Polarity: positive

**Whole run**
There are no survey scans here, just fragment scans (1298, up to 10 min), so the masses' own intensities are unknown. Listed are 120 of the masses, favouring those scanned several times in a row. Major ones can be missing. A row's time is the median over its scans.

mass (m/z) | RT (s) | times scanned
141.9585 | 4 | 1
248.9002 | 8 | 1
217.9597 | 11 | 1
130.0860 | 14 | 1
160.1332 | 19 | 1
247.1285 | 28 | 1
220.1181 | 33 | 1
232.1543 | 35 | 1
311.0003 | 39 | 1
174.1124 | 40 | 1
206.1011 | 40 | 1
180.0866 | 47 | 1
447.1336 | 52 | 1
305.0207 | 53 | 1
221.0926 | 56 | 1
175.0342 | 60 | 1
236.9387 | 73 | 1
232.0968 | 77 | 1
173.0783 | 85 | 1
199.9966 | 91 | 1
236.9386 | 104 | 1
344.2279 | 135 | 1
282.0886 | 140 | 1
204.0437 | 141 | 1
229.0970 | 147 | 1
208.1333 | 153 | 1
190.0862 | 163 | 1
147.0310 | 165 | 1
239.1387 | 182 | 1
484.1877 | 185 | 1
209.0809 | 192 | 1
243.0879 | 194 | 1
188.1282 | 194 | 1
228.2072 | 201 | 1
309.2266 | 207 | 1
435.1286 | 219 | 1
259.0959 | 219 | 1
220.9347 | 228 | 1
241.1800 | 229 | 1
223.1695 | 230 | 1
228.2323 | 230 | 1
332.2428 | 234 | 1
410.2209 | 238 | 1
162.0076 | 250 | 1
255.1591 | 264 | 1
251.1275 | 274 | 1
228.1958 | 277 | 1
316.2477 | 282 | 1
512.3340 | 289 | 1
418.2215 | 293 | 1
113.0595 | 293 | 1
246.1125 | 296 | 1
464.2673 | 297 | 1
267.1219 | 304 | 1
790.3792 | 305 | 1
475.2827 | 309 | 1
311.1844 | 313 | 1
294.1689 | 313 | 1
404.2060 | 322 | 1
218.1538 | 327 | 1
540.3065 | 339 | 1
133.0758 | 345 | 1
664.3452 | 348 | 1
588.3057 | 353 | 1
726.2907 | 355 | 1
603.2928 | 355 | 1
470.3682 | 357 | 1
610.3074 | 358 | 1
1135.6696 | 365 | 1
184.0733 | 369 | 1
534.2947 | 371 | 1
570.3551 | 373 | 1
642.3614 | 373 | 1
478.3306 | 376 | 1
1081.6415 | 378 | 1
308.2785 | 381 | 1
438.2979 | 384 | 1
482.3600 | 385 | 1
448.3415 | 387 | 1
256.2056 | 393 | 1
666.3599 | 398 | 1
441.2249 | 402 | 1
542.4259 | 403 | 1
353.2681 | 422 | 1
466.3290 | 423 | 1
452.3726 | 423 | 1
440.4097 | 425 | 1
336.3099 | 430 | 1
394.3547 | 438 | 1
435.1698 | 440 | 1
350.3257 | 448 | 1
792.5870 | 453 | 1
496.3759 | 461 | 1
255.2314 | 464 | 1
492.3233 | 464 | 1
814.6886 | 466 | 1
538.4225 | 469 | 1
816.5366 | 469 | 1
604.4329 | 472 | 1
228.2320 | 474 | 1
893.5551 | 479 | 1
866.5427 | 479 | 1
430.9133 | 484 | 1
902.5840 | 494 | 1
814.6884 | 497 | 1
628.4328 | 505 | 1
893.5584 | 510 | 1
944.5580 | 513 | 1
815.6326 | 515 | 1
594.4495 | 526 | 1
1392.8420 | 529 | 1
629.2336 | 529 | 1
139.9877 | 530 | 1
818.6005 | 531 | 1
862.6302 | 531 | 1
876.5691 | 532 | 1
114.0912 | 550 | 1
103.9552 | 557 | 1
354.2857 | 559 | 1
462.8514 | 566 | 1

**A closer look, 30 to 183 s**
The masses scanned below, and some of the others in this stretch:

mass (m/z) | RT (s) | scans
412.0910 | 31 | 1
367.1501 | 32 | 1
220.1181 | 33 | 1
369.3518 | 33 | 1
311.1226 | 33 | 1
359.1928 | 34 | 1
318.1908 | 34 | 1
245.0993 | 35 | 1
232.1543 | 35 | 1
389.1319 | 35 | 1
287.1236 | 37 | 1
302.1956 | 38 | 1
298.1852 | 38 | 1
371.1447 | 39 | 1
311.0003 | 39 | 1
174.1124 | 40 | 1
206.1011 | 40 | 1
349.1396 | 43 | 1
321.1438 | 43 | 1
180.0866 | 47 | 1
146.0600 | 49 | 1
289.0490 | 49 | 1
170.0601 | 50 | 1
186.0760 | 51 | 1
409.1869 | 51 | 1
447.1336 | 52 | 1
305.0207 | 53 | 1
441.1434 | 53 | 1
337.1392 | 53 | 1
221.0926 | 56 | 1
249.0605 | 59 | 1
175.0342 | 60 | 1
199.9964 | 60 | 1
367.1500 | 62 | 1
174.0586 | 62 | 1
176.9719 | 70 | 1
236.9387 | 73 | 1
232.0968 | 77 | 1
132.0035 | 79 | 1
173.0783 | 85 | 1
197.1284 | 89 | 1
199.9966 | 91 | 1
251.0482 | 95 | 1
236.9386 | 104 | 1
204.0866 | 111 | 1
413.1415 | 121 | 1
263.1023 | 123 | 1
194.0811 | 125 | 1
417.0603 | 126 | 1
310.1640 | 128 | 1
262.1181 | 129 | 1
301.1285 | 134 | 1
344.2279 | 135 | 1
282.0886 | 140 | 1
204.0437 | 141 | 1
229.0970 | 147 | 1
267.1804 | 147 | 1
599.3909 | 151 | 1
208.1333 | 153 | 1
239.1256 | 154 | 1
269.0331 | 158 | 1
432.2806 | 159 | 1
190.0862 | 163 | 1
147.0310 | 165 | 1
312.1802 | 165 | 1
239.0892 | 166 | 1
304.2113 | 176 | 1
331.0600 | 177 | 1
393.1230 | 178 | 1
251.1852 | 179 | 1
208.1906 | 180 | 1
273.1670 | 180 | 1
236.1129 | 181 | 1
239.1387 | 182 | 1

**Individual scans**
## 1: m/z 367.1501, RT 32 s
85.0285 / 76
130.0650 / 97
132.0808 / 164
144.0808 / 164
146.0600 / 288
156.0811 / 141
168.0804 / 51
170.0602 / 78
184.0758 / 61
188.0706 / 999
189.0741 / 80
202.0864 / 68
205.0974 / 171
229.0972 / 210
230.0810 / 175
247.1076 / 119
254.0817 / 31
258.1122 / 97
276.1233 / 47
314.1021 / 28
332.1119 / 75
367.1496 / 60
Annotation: Tentatively Tryptophan 2-C-mannoside, NC(Cc1c(C2OC(CO)C(O)C(O)C2O)[nH]c2ccccc12)C(=O)O (C17H22N2O7, [M+H]+). Confidence 0.52.
Candidates for C17H22N2O7 [M+H]+, with the chance of each: Tryptophan 2-C-mannoside, NC(Cc1c(C2OC(CO)C(O)C(O)C2O)[nH]c2ccccc12)C(=O)O: 0.52; 1-beta-D-Glucopyranosyl-L-tryptophan, NC(Cc1cn(C2OC(CO)C(O)C(O)C2O)c2ccccc12)C(=O)O: 0.17; other: 0.31
Peaks: m/z 85.0285 C4H5O2+; m/z 130.0650 C9H8N+; m/z 132.0808 C9H10N+; m/z 144.0808 C10H10N+; m/z 146.0600 C9H8NO+; m/z 156.0811 C11H10N+; m/z 168.0804 C12H10N+; m/z 170.0602 C11H8NO+; m/z 184.0758 C12H10NO+; m/z 188.0706 C11H10NO2+; m/z 202.0864 C12H12NO2+; m/z 205.0974 C11H13N2O2+; m/z 229.0972 C13H13N2O2+; m/z 230.0810 C13H12NO3+; m/z 247.1076 C13H15N2O3+; m/z 258.1122 C15H16NO3+; m/z 276.1233 C15H18NO4+ (loss of C2H5NO3); m/z 332.1119 C17H18NO6+ (loss of H2O + NH3); m/z 367.1496 C17H23N2O7+ precursor

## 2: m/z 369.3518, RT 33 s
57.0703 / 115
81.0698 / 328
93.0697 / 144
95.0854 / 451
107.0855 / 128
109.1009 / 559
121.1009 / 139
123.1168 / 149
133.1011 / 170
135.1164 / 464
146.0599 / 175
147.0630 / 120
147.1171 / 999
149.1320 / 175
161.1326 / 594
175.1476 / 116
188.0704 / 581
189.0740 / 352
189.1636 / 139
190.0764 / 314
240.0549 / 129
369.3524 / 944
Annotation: Tentatively 5-beta-cholestan-3-beta,6-beta-diol, CC(C)CCCC(C)C1CCC2C3CC(O)C4CC(O)CCC4(C)C3CCC12C or a related isomer (C27H48O2, [M+H-2H2O]+). Confidence 0.66. Likely class: Steroids and steroid derivatives.
Peaks: m/z 57.0703 C4H9+; m/z 81.0698 C6H9+; m/z 93.0697 C7H9+; m/z 95.0854 C7H11+; m/z 107.0855 C8H11+; m/z 109.1009 C8H13+; m/z 121.1009 C9H13+; m/z 123.1168 C9H15+; m/z 133.1011 C10H13+; m/z 135.1164 C10H15+; m/z 147.1171 C11H15+; m/z 149.1320 C11H17+; m/z 161.1326 C12H17+; m/z 175.1476 C13H19+; m/z 189.1636 C14H21+; m/z 369.3524 C27H45+ precursor

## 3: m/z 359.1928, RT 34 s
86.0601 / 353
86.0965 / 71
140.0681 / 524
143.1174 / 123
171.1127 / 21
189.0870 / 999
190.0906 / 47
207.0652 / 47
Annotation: Likely formula C15H26N4O6 ([M+H]+, ion C15H27N4O6+). Confidence 0.96. Likely class: Carboxylic acids and derivatives.
Candidates for C15H26N4O6 [M+H]+, with the chance of each: CC(C)CC(NC(=O)CN)C(=O)N1CC(O)CC1C(=O)NCC(=O)O (in silico): 0.10; CCC(C)C(NC(=O)CN)C(=O)N1CC(O)CC1C(=O)NCC(=O)O (in silico): 0.04; other: 0.86
Peaks: m/z 86.0601 C4H8NO+; m/z 86.0965 C5H12N+; m/z 143.1174 C7H15N2O+; m/z 189.0870 C7H13N2O4+

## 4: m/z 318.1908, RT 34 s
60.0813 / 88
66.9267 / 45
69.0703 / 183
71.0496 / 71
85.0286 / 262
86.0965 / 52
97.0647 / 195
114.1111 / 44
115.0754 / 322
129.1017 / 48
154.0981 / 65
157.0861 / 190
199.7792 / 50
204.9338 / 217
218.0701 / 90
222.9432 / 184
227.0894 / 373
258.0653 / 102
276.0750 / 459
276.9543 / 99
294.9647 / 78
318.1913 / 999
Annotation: Fragments are those of a acylcarnitine. Mass fits CAR 8:1;O2, C15H27NO6, as [M+H]+.
Peaks: m/z 60.0813 C3H10N+; m/z 69.0703 C5H9+; m/z 71.0496 C4H7O+; m/z 85.0286 C4H5O2+; m/z 86.0965 C5H12N+; m/z 97.0647 C6H9O+; m/z 115.0754 C6H11O2+; m/z 157.0861 C8H13O3+; m/z 318.1913 C15H28NO6+ precursor

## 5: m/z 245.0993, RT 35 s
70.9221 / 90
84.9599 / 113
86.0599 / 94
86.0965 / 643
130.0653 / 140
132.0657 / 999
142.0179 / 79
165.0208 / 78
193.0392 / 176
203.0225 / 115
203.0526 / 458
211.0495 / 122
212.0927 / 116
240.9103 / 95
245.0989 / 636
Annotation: Precursor loses C3H6 to 203.0526. Small ions: 86.0965 C5H12N+, 86.0599 C4H8NO+. Commonly read as 86.0965 (leucine or isoleucine immonium), though other structures fit.

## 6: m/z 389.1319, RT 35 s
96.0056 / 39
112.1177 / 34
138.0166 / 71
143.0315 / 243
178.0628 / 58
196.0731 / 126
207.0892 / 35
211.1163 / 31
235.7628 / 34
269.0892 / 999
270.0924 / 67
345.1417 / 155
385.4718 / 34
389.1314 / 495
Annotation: Comes out with scan 1, and together they fit one molecule, C17H22N2O7, as [M+H]+ there and [M+Na]+ here. So this ion is probably C17H22N2NaO7+.
Candidates for C17H22N2O7 [M+Na]+, with the chance of each: O=C(O)C1Cc2c([nH]c3ccccc23)C(C(O)C(O)C(O)C(O)CO)N1: 0.22; O=CC(NC(Cc1c[nH]c2ccccc12)C(=O)O)C(O)C(O)C(O)CO (in silico): 0.14; Tryptophan 2-C-mannoside, NC(Cc1c(C2OC(CO)C(O)C(O)C2O)[nH]c2ccccc12)C(=O)O: 0.07; other: 0.57
Peaks: m/z 138.0166 C4H5NNaO3+; m/z 143.0315 C4H8NaO4+; m/z 178.0628 C11H9NNa+; m/z 196.0731 C11H11NNaO+; m/z 269.0892 C13H14N2NaO3+; m/z 345.1417 C16H22N2NaO5+ (loss of CO2); m/z 389.1314 C17H22N2NaO7+ precursor

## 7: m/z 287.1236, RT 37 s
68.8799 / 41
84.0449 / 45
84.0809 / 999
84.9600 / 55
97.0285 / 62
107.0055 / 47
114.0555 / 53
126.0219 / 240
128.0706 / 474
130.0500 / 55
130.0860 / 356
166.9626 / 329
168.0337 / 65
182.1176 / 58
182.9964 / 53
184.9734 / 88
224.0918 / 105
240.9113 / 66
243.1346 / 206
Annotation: Tentative composition C12H19N2O6+. Confidence 0.89. Likely class: Carboxylic acids and derivatives.
Peaks: m/z 84.0449 C4H6NO+; m/z 84.0809 C5H10N+; m/z 97.0285 C5H5O2+; m/z 114.0555 C5H8NO2+; m/z 128.0706 C6H10NO2+; m/z 130.0500 C5H8NO3+; m/z 130.0860 C6H12NO2+; m/z 182.1176 C10H16NO2+; m/z 224.0918 C11H14NO4+ (loss of CH5NO2); m/z 243.1346 C11H19N2O4+ (loss of CO2)

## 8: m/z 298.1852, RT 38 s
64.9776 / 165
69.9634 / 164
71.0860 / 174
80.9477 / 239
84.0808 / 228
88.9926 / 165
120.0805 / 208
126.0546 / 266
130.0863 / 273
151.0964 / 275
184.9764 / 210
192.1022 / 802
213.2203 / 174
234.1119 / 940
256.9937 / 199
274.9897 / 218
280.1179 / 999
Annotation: Small ions: 130.0863 C6H12NO2+, 120.0805 C8H10N+, 84.0808 C5H10N+, 71.0860 C5H11+. Commonly read as 120.0805 (phenylalanine immonium), 84.0808 (lysine or pipecolate immonium), though other structures fit.

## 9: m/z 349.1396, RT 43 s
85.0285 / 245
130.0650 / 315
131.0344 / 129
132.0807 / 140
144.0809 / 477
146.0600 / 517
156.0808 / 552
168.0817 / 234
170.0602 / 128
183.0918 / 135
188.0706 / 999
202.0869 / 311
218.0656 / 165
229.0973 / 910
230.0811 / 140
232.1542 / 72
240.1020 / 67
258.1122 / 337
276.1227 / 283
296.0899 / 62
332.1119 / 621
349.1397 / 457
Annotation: Likely formula C17H20N2O6 ([M+H]+, ion C17H21N2O6+). Confidence 0.84.
Peaks: m/z 85.0285 C4H5O2+; m/z 130.0650 C9H8N+; m/z 131.0344 C5H7O4+; m/z 132.0807 C9H10N+; m/z 144.0809 C10H10N+; m/z 146.0600 C9H8NO+; m/z 156.0808 C11H10N+; m/z 168.0817 C12H10N+; m/z 170.0602 C11H8NO+; m/z 183.0918 C12H11N2+; m/z 188.0706 C11H10NO2+; m/z 202.0869 C12H12NO2+; m/z 218.0656 C8H12NO6+; m/z 229.0973 C13H13N2O2+; m/z 230.0811 C13H12NO3+; m/z 240.1020 C15H14NO2+; m/z 258.1122 C15H16NO3+ (loss of C2H5NO3); m/z 276.1227 C15H18NO4+ (loss of C2H3NO2); m/z 332.1119 C17H18NO6+ (loss of NH3); m/z 349.1397 C17H21N2O6+ precursor

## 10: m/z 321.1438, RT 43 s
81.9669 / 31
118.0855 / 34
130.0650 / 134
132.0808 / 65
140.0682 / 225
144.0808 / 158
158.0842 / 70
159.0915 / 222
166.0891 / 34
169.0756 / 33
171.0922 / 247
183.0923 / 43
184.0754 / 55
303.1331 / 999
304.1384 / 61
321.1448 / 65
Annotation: Tentative composition C16H21N2O5+. This scan alone may not settle the call. Confidence 0.78.
Peaks: m/z 130.0650 C9H8N+; m/z 132.0808 C9H10N+; m/z 144.0808 C10H10N+; m/z 159.0915 C10H11N2+; m/z 171.0922 C11H11N2+; m/z 183.0923 C12H11N2+; m/z 184.0754 C12H10NO+; m/z 303.1331 C16H19N2O4+ (loss of H2O); m/z 321.1448 C16H21N2O5+ precursor

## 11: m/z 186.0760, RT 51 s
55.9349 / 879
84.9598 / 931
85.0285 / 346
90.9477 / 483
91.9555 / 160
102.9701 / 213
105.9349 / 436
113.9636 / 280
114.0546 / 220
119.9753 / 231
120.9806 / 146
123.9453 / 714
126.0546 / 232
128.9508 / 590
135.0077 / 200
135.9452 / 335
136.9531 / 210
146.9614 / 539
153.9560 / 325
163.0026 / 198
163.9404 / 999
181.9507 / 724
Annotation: Reads as inorganic or metal-containing ion. Confidence 0.80.

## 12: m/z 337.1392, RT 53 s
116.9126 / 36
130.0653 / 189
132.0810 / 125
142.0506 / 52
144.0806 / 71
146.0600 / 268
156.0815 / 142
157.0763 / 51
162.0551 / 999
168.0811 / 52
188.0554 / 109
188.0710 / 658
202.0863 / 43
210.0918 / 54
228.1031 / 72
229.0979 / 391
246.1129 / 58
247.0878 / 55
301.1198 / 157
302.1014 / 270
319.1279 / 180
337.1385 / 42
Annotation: Likely formula C16H20N2O6 ([M+H]+, ion C16H21N2O6+). Confidence 0.94.
Peaks: m/z 130.0653 C9H8N+; m/z 132.0810 C9H10N+; m/z 142.0506 C6H8NO3+; m/z 144.0806 C10H10N+; m/z 146.0600 C9H8NO+; m/z 156.0815 C11H10N+; m/z 157.0763 C10H9N2+; m/z 162.0551 C9H8NO2+; m/z 168.0811 C12H10N+; m/z 188.0554 C7H10NO5+; m/z 188.0710 C11H10NO2+; m/z 202.0863 C12H12NO2+; m/z 210.0918 C14H12NO+; m/z 229.0979 C13H13N2O2+; m/z 246.1129 C14H16NO3+ (loss of C2H5NO3); m/z 302.1014 C16H16NO5+ (loss of H2O + NH3); m/z 319.1279 C16H19N2O5+ (loss of H2O); m/z 337.1385 C16H21N2O6+ precursor

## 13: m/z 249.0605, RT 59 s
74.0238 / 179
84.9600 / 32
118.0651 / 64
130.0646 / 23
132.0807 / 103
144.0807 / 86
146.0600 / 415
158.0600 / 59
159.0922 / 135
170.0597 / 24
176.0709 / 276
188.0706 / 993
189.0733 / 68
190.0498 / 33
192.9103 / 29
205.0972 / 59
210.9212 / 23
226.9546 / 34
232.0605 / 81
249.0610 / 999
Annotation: Small ions: 74.0238 C2H4NO2+.

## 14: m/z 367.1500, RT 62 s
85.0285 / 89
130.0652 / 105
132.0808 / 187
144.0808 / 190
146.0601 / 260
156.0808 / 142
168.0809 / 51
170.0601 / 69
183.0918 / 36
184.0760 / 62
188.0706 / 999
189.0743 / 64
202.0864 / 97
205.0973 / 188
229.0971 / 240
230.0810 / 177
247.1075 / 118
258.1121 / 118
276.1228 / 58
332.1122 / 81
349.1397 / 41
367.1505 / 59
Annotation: [M+H]+ of C17H22N2O7. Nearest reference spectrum 1-beta-D-Glucopyranosyl-L-tryptophan, NC(Cc1cn(C2OC(CO)C(O)C(O)C2O)c2ccccc12)C(=O)O; the fit is partial, so an isomer is as likely.
Peaks: m/z 85.0285 C4H5O2+; m/z 130.0652 C9H8N+; m/z 132.0808 C9H10N+; m/z 144.0808 C10H10N+; m/z 146.0601 C9H8NO+; m/z 156.0808 C11H10N+; m/z 168.0809 C12H10N+; m/z 170.0601 C11H8NO+; m/z 183.0918 C12H11N2+; m/z 184.0760 C12H10NO+; m/z 188.0706 C11H10NO2+; m/z 202.0864 C12H12NO2+; m/z 229.0971 C13H13N2O2+; m/z 230.0810 C13H12NO3+; m/z 258.1121 C15H16NO3+; m/z 276.1228 C15H18NO4+ (loss of C2H5NO3); m/z 332.1122 C17H18NO6+ (loss of H2O + NH3); m/z 367.1505 C17H23N2O7+ precursor

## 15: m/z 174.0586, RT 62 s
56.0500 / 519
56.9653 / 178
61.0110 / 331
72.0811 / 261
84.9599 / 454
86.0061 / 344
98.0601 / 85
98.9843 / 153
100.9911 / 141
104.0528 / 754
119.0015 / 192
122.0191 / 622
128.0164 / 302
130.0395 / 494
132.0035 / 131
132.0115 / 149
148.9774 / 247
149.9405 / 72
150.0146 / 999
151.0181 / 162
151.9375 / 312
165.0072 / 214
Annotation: Ion formula C7H12NO2S+; adduct and structure open.

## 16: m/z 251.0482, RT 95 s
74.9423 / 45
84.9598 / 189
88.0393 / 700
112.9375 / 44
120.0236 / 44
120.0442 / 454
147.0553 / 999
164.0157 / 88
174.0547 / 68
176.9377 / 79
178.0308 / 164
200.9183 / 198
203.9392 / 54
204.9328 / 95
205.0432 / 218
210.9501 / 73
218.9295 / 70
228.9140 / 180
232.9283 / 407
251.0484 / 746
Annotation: Likely formula C11H10N2O3S ([M+H]+, ion C11H11N2O3S+). Confidence 0.95.
Candidates for C11H10N2O3S [M+H]+, with the chance of each: O=C(O)C1CSC2(N1)C(=O)Nc1ccccc12: 0.11; O=C(O)C1CSC2Nc3ccccc3C(=O)N21 (in silico): 0.07; O=C(O)C1CSC(c2nc3ccccc3o2)N1 (in silico): 0.06; other: 0.76
Peaks: m/z 88.0393 C3H6NO2+; m/z 120.0442 C7H6NO+; m/z 147.0553 C8H7N2O+; m/z 164.0157 C8H6NOS+ (loss of C3H5NO2); m/z 174.0547 C10H8NO2+ (loss of CH3NOS); m/z 205.0432 C10H9N2OS+ (loss of CH2O2); m/z 251.0484 C11H11N2O3S+ precursor

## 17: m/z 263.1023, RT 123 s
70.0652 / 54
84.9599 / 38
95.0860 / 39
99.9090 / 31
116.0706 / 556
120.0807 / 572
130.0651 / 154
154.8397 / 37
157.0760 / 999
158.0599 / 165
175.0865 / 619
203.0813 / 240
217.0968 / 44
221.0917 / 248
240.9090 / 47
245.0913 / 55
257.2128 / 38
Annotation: Ion formula C13H15N2O4+; adduct and structure open. Confidence 0.92.
Candidates for C13H14N2O4 [M+H]+, with the chance of each: CC(=O)N1C(C(=O)O)CC2(O)c3ccccc3NC12: 0.16; other: 0.84
Peaks: m/z 70.0652 C4H8N+; m/z 116.0706 C5H10NO2+; m/z 120.0807 C8H10N+; m/z 130.0651 C9H8N+; m/z 157.0760 C10H9N2+; m/z 158.0599 C10H8NO+; m/z 175.0865 C10H11N2O+ (loss of C3H4O3); m/z 203.0813 C11H11N2O2+ (loss of C2H4O2); m/z 217.0968 C12H13N2O2+ (loss of CH2O2); m/z 221.0917 C11H13N2O3+ (loss of C2H2O); m/z 245.0913 C13H13N2O3+ (loss of H2O)

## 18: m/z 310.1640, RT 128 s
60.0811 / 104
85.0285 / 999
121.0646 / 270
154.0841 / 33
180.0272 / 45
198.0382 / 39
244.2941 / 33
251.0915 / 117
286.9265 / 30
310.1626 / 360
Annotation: Ion formula C16H24NO5+; adduct and structure open. Confidence 0.99. Likely class: Fatty Acyls.
Peaks: m/z 60.0811 C3H10N+; m/z 85.0285 C4H5O2+; m/z 121.0646 C8H9O+; m/z 251.0915 C13H15O5+ (loss of C3H9N); m/z 310.1626 C16H24NO5+ precursor

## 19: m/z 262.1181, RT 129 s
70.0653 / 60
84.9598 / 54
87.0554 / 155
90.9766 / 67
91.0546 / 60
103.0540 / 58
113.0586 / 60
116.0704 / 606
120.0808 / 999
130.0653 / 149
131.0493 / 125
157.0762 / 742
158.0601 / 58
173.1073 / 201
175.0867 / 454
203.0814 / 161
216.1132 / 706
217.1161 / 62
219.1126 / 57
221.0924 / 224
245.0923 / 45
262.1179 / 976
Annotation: Likely formula C13H15N3O3 ([M+H]+, ion C13H16N3O3+). Confidence 0.77. Likely class: Carboxylic acids and derivatives.
Candidates for C13H15N3O3 [M+H]+, with the chance of each: N#CCC(N)C(=O)NC(Cc1ccccc1)C(=O)O (in silico): 0.16; other: 0.84
Peaks: m/z 70.0653 C4H8N+; m/z 87.0554 C3H7N2O+; m/z 91.0546 C7H7+; m/z 103.0540 C8H7+; m/z 116.0704 C5H10NO2+; m/z 120.0808 C8H10N+; m/z 130.0653 C9H8N+; m/z 131.0493 C9H7O+; m/z 157.0762 C10H9N2+; m/z 158.0601 C10H8NO+; m/z 173.1073 C11H13N2+ (loss of C2H3NO3); m/z 175.0867 C10H11N2O+ (loss of C3H5NO2); m/z 203.0814 C11H11N2O2+ (loss of C2H5NO); m/z 216.1132 C12H14N3O+ (loss of CH2O2); m/z 219.1126 C12H15N2O2+ (loss of HNCO); m/z 221.0924 C11H13N2O3+ (loss of C2H3N); m/z 245.0923 C13H13N2O3+ (loss of NH3); m/z 262.1179 C13H16N3O3+ precursor

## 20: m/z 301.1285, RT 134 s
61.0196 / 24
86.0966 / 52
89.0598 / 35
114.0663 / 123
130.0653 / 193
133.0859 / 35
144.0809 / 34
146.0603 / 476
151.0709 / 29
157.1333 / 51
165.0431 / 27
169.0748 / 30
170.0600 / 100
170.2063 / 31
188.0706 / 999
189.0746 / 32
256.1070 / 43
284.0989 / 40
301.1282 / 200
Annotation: Formula candidates: C15H17N4O3+, score 0.78. Top candidate: [M+H]+ of C15H16N4O3. Under C15H17N4O3+: assigned ions: 256.1070 C14H14N3O2+, 188.0706 C11H10NO2+, 170.0600 C11H8NO+, 146.0603 C9H8NO+, 130.0653 C9H8N+, 114.0663 C4H8N3O+, 86.0966 C5H12N+.

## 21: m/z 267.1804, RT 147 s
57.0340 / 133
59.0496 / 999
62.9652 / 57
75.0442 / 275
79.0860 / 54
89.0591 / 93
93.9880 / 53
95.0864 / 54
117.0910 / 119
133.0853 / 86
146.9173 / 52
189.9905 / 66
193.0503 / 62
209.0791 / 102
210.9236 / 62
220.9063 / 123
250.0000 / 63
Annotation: Likely formula C12H26O6 ([M+H]+, ion C12H27O6+). This scan alone may not settle the call. Confidence 0.92.
Candidates for C12H26O6 [M+H]+, with the chance of each: CC(CO)OCC(C)OCC(C)OCC(O)CO: 0.11; 3-[2-[2-(2-hydroxypropoxy)propoxy]propoxy]propane-1,2-diol, CC(O)COC(C)COC(C)COCC(O)CO: 0.08; OCCCOCCCOCCCOCC(O)CO (in silico): 0.04; other: 0.77
Peaks: m/z 57.0340 C3H5O+; m/z 59.0496 C3H7O+; m/z 75.0442 C3H7O2+; m/z 89.0591 C4H9O2+; m/z 95.0864 C7H11+; m/z 117.0910 C6H13O2+; m/z 133.0853 C6H13O3+

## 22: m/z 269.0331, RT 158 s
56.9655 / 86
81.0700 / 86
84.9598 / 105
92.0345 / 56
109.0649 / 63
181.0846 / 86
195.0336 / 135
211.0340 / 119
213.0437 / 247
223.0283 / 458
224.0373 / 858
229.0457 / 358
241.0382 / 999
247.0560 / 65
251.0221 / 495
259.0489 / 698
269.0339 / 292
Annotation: Precursor loses H2O to 251.0221, CO to 241.0382, CH2O2 to 223.0283, C2H2O3 to 195.0336. Small ions: 109.0649 C7H9O+, 81.0700 C6H9+.

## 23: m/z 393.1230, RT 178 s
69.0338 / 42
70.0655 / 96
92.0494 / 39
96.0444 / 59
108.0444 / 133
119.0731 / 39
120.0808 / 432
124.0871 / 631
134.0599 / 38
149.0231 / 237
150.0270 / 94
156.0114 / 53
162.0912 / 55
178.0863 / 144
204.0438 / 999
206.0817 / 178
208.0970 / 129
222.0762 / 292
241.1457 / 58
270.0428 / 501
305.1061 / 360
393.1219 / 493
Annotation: Formula candidates: C17H21N4O5S+, score 0.35. Small ions: 124.0871 C6H10N3+, 120.0808 C8H10N+, 108.0444 C6H6NO+, 96.0444 C5H6NO+, 70.0655 C4H8N+. Commonly read as 120.0808 (phenylalanine immonium), though other structures fit.

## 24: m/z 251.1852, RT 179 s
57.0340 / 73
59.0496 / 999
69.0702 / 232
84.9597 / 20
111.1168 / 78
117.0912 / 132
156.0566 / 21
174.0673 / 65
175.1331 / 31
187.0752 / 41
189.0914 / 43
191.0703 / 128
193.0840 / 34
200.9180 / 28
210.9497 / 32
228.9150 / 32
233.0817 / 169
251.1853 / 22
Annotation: Tentatively Tetrapropylene glycol, CC(O)COC(C)COC(C)COC(C)CO (C12H26O5, [M+H]+). Confidence 0.59. Likely class: Organooxygen compounds.
Candidates for C12H26O5 [M+H]+, with the chance of each: Tetrapropylene glycol, CC(O)COC(C)COC(C)COC(C)CO: 0.59; CC(O)COC(C)COCC(C)OCC(C)O: 0.04; CC(O)COCC(C)OC(C)COCC(C)O: 0.03; 1-[2-[2-(2-hydroxypropoxy)propoxy]propoxy]propan-2-ol, CC(O)COCC(C)OCC(C)OCC(C)O: 0.03; other: 0.31
Peaks: m/z 57.0340 C3H5O+; m/z 59.0496 C3H7O+; m/z 69.0702 C5H9+; m/z 111.1168 C8H15+; m/z 117.0912 C6H13O2+; m/z 251.1853 C12H27O5+ precursor

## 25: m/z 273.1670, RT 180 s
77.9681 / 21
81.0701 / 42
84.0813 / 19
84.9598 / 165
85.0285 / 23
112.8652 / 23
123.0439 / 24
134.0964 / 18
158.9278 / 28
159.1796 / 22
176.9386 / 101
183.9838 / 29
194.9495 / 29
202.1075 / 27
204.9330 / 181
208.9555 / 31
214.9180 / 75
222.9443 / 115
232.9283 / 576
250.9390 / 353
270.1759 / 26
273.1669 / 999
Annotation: Appears at about the same time as scan 24, and the two masses fit one molecule, C12H26O5, as [M+H]+ there and [M+Na]+ here. The ion is then C12H26NaO5+.

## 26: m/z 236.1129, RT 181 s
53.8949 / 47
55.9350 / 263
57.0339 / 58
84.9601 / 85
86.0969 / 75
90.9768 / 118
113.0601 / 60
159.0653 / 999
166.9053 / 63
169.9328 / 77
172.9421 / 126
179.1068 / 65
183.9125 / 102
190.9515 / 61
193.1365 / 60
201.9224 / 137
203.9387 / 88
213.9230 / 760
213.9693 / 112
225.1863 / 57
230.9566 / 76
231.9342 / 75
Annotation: Likely triacetin, CC(=O)OCC(COC(C)=O)OC(C)=O (C9H14O6, [M+NH4]+). Much of the strong signal is not assigned to this ion.

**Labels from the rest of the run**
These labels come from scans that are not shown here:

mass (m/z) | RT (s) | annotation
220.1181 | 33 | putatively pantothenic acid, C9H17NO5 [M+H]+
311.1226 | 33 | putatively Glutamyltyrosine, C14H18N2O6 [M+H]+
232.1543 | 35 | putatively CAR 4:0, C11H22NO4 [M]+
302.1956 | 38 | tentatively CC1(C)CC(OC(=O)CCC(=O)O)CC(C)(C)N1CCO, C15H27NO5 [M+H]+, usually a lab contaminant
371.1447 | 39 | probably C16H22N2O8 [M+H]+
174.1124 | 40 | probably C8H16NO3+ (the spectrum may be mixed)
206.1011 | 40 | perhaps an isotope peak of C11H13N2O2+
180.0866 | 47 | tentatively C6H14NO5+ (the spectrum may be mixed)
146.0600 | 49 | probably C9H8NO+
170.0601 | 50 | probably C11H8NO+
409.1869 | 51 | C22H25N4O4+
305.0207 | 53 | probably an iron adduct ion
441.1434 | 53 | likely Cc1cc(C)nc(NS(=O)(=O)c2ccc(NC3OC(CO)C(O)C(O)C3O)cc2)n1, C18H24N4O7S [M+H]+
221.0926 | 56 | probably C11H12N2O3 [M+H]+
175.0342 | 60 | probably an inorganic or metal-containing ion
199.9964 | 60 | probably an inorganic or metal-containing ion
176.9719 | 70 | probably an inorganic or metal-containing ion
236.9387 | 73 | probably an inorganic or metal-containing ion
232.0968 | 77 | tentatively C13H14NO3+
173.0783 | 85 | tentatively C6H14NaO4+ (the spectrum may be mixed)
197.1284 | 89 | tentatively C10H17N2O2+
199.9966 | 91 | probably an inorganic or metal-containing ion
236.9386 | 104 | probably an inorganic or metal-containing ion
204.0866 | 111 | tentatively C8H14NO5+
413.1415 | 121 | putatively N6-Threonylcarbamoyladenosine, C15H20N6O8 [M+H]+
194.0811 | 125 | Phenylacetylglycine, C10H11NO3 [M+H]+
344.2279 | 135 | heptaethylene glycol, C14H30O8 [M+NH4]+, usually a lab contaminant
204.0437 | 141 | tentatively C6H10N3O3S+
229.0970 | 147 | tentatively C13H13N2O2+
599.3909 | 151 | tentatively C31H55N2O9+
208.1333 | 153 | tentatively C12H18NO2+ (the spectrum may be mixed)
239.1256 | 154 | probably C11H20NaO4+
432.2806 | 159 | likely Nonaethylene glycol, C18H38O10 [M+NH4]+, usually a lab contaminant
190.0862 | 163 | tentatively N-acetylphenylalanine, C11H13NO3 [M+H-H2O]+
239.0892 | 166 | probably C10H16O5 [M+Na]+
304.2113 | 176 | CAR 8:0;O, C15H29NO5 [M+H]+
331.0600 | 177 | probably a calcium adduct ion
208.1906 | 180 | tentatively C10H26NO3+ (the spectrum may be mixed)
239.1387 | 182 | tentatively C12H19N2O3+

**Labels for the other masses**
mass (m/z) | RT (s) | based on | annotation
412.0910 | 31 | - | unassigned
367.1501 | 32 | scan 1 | tentatively Tryptophan 2-C-mannoside, C17H22N2O7 [M+H]+
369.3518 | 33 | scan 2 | tentatively 5-beta-cholestan-3-beta,6-beta-diol or an isomer, C27H48O2 [M+H-2H2O]+
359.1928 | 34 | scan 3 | probably C15H26N4O6 [M+H]+
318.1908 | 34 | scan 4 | CAR 8:1;O2, C15H27NO6 [M+H]+
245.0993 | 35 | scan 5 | unassigned
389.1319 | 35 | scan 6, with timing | probably [M+Na]+ of the molecule that gives 367.1501 (tentatively Tryptophan 2-C-mannoside)
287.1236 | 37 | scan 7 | tentatively C12H19N2O6+
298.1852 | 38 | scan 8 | unassigned
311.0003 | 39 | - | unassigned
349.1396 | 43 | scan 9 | probably C17H20N2O6 [M+H]+
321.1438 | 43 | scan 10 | tentatively C16H21N2O5+
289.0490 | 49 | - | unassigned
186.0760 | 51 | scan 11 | probably an inorganic or metal-containing ion
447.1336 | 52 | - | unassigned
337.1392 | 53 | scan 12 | probably C16H20N2O6 [M+H]+
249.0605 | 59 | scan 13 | unassigned
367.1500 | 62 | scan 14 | tentatively 1-beta-D-Glucopyranosyl-L-tryptophan or an isomer, C17H22N2O7 [M+H]+
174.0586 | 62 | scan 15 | probably C7H12NO2S+
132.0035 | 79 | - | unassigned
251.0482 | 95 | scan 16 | probably C11H10N2O3S [M+H]+
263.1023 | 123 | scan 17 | C13H15N2O4+
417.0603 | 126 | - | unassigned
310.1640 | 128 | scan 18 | C16H24NO5+
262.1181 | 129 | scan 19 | probably C13H15N3O3 [M+H]+
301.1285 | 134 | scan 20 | unassigned
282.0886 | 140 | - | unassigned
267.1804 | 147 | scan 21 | probably C12H26O6 [M+H]+
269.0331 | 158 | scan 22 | unassigned
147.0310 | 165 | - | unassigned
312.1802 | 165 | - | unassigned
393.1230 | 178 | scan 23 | unassigned
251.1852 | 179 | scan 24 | tentatively Tetrapropylene glycol, C12H26O5 [M+H]+, usually a lab contaminant
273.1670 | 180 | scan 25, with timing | probably [M+Na]+ of the molecule that gives 251.1852 (tentatively Tetrapropylene glycol), usually a lab contaminant
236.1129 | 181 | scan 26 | likely triacetin, C9H14O6 [M+NH4]+ (the spectrum may be mixed)

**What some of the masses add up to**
- At 32 s, 2 masses probably come from one molecule, tentatively Tryptophan 2-C-mannoside (C17H22N2O7): 367.1501 [M+H]+ and 389.1319 [M+Na]+.
- At 179 s, 2 masses probably come from one molecule, tentatively Tetrapropylene glycol (C12H26O5), usually a lab contaminant: 251.1852 [M+H]+ and 273.1670 [M+Na]+.